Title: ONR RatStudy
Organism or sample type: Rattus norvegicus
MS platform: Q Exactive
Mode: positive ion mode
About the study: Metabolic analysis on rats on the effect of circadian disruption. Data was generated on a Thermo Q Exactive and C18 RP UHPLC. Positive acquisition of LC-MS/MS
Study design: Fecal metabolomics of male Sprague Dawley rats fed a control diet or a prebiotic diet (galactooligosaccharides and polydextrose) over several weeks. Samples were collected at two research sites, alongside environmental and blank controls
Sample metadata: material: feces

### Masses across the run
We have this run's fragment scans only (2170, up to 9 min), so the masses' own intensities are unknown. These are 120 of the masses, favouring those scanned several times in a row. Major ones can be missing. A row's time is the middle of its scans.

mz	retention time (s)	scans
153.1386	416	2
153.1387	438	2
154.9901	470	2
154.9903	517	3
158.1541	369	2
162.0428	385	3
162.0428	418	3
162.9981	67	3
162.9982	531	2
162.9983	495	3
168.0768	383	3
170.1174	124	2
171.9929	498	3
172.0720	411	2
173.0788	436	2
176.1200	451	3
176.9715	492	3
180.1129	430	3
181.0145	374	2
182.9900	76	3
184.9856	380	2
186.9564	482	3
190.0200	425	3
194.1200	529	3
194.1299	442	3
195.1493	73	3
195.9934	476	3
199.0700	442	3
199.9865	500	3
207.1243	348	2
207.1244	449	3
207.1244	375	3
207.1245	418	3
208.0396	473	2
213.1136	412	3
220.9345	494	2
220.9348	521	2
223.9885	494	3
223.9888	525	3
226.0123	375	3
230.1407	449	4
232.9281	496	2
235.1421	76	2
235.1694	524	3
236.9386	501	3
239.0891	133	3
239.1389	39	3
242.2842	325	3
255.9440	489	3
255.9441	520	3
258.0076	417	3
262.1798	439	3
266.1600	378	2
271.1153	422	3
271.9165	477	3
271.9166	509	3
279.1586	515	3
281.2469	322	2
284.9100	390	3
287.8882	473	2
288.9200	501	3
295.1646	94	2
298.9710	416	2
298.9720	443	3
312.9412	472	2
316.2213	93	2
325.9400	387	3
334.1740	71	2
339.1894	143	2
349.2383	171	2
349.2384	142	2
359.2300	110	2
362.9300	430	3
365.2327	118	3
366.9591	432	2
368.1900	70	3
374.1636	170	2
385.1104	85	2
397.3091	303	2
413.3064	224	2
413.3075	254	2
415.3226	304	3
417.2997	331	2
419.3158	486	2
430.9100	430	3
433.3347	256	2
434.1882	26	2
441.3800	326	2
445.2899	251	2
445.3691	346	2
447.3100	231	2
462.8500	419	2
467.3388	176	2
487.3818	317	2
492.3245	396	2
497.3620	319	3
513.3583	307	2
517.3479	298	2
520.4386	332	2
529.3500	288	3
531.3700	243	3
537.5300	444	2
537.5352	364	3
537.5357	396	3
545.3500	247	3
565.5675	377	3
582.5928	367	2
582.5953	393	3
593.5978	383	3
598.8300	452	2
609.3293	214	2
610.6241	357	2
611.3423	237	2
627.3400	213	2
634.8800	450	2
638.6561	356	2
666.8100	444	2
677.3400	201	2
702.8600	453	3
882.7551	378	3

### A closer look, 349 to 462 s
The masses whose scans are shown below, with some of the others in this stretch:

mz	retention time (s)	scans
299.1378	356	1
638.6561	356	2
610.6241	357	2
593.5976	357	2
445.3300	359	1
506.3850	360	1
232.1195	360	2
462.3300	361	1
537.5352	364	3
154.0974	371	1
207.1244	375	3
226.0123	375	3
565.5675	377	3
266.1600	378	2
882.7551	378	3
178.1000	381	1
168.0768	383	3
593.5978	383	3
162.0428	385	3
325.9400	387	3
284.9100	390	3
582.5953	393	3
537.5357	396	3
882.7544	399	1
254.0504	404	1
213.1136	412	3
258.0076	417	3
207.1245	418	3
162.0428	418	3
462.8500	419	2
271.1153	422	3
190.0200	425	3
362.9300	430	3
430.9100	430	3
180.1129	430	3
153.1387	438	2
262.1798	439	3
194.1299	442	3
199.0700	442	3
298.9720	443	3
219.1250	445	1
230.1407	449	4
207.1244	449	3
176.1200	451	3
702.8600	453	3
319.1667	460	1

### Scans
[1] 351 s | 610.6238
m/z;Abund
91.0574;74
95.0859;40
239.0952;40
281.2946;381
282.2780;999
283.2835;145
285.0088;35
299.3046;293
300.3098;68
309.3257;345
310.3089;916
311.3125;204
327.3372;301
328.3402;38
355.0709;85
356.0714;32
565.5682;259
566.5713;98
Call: Tentative composition C38H80N3O2+. Another ion of the same compound would help confirm this. Estimated probability 0.62.
Peak formulas, by exact mass:
- 95.0859 C7H11+
- 281.2946 C18H37N2+
- 282.2780 C18H36NO+
- 299.3046 C18H39N2O+
- 309.3257 C20H41N2+
- 310.3089 C20H40NO+
- 327.3372 C20H43N2O+
- 565.5682 C36H73N2O2+ (C2H7N lost)

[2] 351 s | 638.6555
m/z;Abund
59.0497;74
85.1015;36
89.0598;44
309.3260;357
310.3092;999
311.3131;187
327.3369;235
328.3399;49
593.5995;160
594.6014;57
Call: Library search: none. Tentative formulas, best first: C40H84N3O2+, score 0.16. Neutral losses: C2H7N to 593.5995. By mass alone: 59.0497 C3H7O+.

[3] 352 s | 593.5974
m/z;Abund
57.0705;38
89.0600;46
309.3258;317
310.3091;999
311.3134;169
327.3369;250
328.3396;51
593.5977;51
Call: Likely CCCCCCCCCCCCCCCCCC(=O)NCCNC(=O)CCCCCCCCCCCCCCCCC or a close isomer (C38H76N2O2, [M+H]+). Estimated probability 0.75. Class: Fatty Acyls.
Peak formulas, by exact mass:
- 309.3258 C20H41N2+
- 310.3091 C20H40NO+
- 327.3369 C20H43N2O+
- 593.5977 C38H77N2O2+ (precursor)

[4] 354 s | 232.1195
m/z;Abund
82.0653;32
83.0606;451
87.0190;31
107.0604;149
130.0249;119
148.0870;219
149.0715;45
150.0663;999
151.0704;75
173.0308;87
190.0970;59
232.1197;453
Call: C11H14N5O+; most likely C11H13N5O as [M+H]+. No structure assigned. Estimated probability 0.84.
Peak formulas, by exact mass:
- 83.0606 C4H7N2+
- 107.0604 C6H7N2+
- 148.0870 C8H10N3+ (C3H4N2O lost)
- 149.0715 C8H9N2O+ (C3H5N3 lost)
- 150.0663 C7H8N3O+ (C4H6N2 lost)
- 190.0970 C10H12N3O+ (CH2N2 lost)
- 232.1197 C11H14N5O+ (precursor)

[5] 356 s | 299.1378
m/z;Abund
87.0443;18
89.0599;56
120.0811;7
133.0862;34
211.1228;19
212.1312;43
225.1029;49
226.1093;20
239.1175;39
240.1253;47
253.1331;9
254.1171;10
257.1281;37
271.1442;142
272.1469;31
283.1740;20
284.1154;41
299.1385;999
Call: C17H19N2O3+; most likely C17H18N2O3 as [M+H]+. No structure assigned. Estimated probability 0.89.
Peak formulas, by exact mass:
- 87.0443 C4H7O2+
- 120.0811 C8H10N+
- 211.1228 C14H15N2+ (C3H4O3 lost)
- 212.1312 C14H16N2+•
- 225.1029 C14H13N2O+ (C3H6O2 lost)
- 226.1093 C14H14N2O+•
- 239.1175 C15H15N2O+ (C2H4O2 lost)
- 240.1253 C15H16N2O+•
- 253.1331 C16H17N2O+ (CH2O2 lost)
- 254.1171 C16H16NO2+ (CH3NO lost)
- 257.1281 C15H17N2O2+ (C2H2O lost)
- 271.1442 C16H19N2O2+ (CO lost)
- 284.1154 C16H16N2O3+•
- 299.1385 C17H19N2O3+ (precursor)

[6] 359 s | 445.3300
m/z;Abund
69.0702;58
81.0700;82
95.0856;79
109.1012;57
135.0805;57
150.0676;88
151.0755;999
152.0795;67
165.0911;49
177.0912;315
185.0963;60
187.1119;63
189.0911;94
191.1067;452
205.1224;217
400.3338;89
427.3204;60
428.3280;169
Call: C28H45O4+; most likely C28H44O4 as [M+H]+. No structure assigned. Estimated probability 0.86. Class: Prenol lipids.
Peak formulas, by exact mass:
- 69.0702 C5H9+
- 81.0700 C6H9+
- 95.0856 C7H11+
- 109.1012 C8H13+
- 135.0805 C9H11O+
- 151.0755 C9H11O2+
- 165.0911 C10H13O2+
- 177.0912 C11H13O2+
- 185.0963 C13H13O+
- 187.1119 C13H15O+
- 189.0911 C12H13O2+
- 191.1067 C12H15O2+
- 205.1224 C13H17O2+
- 427.3204 C28H43O3+ (H2O lost)
- 428.3280 C28H44O3+•

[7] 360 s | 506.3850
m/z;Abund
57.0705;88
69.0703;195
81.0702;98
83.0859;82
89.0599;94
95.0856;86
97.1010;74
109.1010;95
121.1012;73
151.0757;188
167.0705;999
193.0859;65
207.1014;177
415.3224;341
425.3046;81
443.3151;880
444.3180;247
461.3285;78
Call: Tentative composition C30H52NO5+. Estimated probability 0.78.
Peak formulas, by exact mass:
- 57.0705 C4H9+
- 69.0703 C5H9+
- 81.0702 C6H9+
- 83.0859 C6H11+
- 95.0856 C7H11+
- 97.1010 C7H13+
- 109.1010 C8H13+
- 121.1012 C9H13+
- 151.0757 C9H11O2+
- 167.0705 C9H11O3+
- 193.0859 C11H13O3+
- 207.1014 C12H15O3+
- 415.3224 C27H43O3+ (C3H9NO2 lost)
- 425.3046 C28H41O3+
- 443.3151 C28H43O4+
- 461.3285 C28H45O5+ (C2H7N lost)

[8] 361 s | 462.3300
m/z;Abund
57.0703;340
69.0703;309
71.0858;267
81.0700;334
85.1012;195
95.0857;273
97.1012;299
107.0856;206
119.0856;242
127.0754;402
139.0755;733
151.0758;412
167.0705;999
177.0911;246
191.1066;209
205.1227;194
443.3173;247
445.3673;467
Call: Tentative composition C28H45O5+. The selected precursor is its M+1 isotope peak. Estimated probability 0.85.

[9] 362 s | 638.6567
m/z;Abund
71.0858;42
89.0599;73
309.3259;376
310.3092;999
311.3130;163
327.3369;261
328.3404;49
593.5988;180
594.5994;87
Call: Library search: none. Tentative formulas, best first: C40H84N3O2+, score 0.09. Neutral losses: C2H7N to 593.5988. By mass alone: 89.0599 C4H9O2+.

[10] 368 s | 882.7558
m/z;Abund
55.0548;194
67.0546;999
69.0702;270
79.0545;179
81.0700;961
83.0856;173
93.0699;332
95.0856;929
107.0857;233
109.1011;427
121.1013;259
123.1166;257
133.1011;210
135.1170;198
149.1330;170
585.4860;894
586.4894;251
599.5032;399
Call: triacylglycerol; TG 53:6; C56H96O6; [M+NH4]+. Only the total of carbons and double bonds is known.
Peak formulas, by exact mass:
- 55.0548 C4H7+
- 67.0546 C5H7+
- 69.0702 C5H9+
- 79.0545 C6H7+
- 81.0700 C6H9+
- 83.0856 C6H11+
- 93.0699 C7H9+
- 95.0856 C7H11+
- 107.0857 C8H11+
- 109.1011 C8H13+
- 121.1013 C9H13+
- 123.1166 C9H15+
- 133.1011 C10H13+
- 135.1170 C10H15+
- 149.1330 C11H17+
- 585.4860 C38H65O4+
- 599.5032 C39H67O4+

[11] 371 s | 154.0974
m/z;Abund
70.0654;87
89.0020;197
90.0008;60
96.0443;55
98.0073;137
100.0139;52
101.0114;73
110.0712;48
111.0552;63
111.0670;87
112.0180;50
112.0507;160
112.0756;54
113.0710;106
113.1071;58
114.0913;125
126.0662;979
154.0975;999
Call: The ion is C7H12N3O+. Estimated probability 1.00.
Peak formulas, by exact mass:
- 70.0654 C4H8N+ (C3H4N2O lost)
- 96.0443 C5H6NO+ (C2H6N2 lost)
- 110.0712 C5H8N3+ (C2H4O lost)
- 111.0552 C5H7N2O+ (C2H5N lost)
- 112.0507 C4H6N3O+ (C3H6 lost)
- 112.0756 C6H10NO+ (CH2N2 lost)
- 113.0710 C5H9N2O+ (C2H3N lost)
- 114.0913 C6H12NO+ (CN2 lost)
- 126.0662 C5H8N3O+ (C2H4 lost)
- 154.0975 C7H12N3O+ (precursor)

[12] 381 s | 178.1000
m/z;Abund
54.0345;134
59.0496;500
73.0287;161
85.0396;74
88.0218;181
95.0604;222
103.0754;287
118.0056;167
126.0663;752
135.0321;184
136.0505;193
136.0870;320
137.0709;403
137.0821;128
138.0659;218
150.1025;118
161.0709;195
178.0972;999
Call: Tentative composition C9H12N3O+. Estimated probability 0.82.
Peak formulas, by exact mass:
- 54.0345 C3H4N+
- 59.0496 C3H7O+
- 85.0396 C3H5N2O+ (C6H7N lost)
- 95.0604 C5H7N2+ (C4H5NO lost)
- 126.0663 C5H8N3O+ (C4H4 lost)
- 136.0505 C6H6N3O+ (C3H6 lost)
- 136.0870 C7H10N3+ (C2H2O lost)
- 137.0709 C7H9N2O+ (C2H3N lost)
- 138.0659 C6H8N3O+ (C3H4 lost)
- 150.1025 C8H12N3+ (CO lost)
- 161.0709 C9H9N2O+ (NH3 lost)
- 178.0972 C9H12N3O+ (precursor)

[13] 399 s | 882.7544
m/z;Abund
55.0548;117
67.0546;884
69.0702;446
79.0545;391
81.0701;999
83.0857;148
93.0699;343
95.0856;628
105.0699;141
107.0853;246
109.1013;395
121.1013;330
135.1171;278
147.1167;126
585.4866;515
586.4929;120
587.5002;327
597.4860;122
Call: Lipid: TG 53:6 (C56H96O6, [M+NH4]+). Sum composition; the individual chains are not resolved.
Peak formulas, by exact mass:
- 55.0548 C4H7+
- 67.0546 C5H7+
- 69.0702 C5H9+
- 79.0545 C6H7+
- 81.0701 C6H9+
- 83.0857 C6H11+
- 93.0699 C7H9+
- 95.0856 C7H11+
- 105.0699 C8H9+
- 107.0853 C8H11+
- 109.1013 C8H13+
- 121.1013 C9H13+
- 135.1171 C10H15+
- 147.1167 C11H15+
- 585.4866 C38H65O4+
- 587.5002 C38H67O4+
- 597.4860 C39H65O4+

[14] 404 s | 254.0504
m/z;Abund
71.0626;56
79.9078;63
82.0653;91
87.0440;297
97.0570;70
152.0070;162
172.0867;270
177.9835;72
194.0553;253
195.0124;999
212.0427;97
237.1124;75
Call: Ion C8H11ClF2N3O2+; neutral C8H10ClF2N3O2, RDBE 4; structure open.
Peak formulas, by exact mass:
- 82.0653 C5H8N+
- 87.0440 C4H7O2+
- 97.0570 C2H7F2N2+
- 152.0070 C5H5ClF2N+
- 195.0124 C6H6ClF2N2O+ (C2H5NO lost)

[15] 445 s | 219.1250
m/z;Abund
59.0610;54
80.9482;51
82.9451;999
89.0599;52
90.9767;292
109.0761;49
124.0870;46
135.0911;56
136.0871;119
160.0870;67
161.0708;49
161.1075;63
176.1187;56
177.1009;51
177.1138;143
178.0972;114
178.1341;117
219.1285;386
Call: Tentative composition C11H15N4O+. The call may need more than this one scan.

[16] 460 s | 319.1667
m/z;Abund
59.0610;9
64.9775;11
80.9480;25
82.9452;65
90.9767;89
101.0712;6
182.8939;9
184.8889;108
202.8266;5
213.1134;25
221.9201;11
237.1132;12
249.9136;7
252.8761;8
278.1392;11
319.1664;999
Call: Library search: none. No confident formula. By mass alone: 101.0712 C4H9N2O+, 59.0610 C2H7N2+.

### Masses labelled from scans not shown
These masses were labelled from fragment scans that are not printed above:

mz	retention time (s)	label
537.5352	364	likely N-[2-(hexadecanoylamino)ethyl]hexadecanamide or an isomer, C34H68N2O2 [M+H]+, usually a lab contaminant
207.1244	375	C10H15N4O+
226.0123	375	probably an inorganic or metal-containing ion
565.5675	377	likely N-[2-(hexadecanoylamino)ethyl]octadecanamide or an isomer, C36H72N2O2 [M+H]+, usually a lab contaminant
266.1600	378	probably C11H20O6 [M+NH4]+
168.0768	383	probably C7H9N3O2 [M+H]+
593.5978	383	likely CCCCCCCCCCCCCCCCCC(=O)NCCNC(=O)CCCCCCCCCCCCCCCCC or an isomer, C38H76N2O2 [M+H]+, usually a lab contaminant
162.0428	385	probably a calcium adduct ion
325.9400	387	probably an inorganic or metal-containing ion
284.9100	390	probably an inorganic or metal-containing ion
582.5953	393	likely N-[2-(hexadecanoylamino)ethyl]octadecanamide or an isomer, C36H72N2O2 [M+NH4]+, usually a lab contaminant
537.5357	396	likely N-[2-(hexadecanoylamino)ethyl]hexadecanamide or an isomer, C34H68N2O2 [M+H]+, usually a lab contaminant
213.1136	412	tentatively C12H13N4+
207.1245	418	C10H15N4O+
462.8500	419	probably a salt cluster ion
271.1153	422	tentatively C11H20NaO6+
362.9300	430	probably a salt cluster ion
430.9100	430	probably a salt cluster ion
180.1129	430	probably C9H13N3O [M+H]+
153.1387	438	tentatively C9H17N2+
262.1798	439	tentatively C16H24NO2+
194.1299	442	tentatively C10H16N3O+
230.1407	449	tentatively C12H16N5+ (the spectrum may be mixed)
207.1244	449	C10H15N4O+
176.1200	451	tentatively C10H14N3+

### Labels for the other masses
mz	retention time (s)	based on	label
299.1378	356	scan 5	probably C17H18N2O3 [M+H]+
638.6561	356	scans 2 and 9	unassigned
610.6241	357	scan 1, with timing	probably [M+NH4]+ of the molecule that gives 593.5976 (C38H76N2O2), usually a lab contaminant
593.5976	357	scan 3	likely CCCCCCCCCCCCCCCCCC(=O)NCCNC(=O)CCCCCCCCCCCCCCCCC or an isomer, C38H76N2O2 [M+H]+, usually a lab contaminant
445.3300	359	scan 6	probably C28H44O4 [M+H]+
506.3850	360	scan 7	tentatively C30H52NO5+
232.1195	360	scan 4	probably C11H13N5O [M+H]+
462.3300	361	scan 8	perhaps an isotope peak of C28H45O5+
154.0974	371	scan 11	C7H12N3O+
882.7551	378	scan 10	TG 53:6, C56H96O6 [M+NH4]+
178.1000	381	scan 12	tentatively C9H12N3O+
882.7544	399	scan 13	TG 53:6, C56H96O6 [M+NH4]+
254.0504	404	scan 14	C8H11ClF2N3O2+
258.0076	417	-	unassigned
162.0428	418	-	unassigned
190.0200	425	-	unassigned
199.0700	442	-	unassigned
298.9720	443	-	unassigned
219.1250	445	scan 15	tentatively C11H15N4O+
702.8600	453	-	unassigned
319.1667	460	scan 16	unassigned

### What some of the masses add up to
- At 357 s, 2 masses probably come from one molecule, likely CCCCCCCCCCCCCCCCCC(=O)NCCNC(=O)CCCCCCCCCCCCCCCCC or an isomer (C38H76N2O2), usually a lab contaminant: 593.5976 [M+H]+ and 610.6241 [M+NH4]+.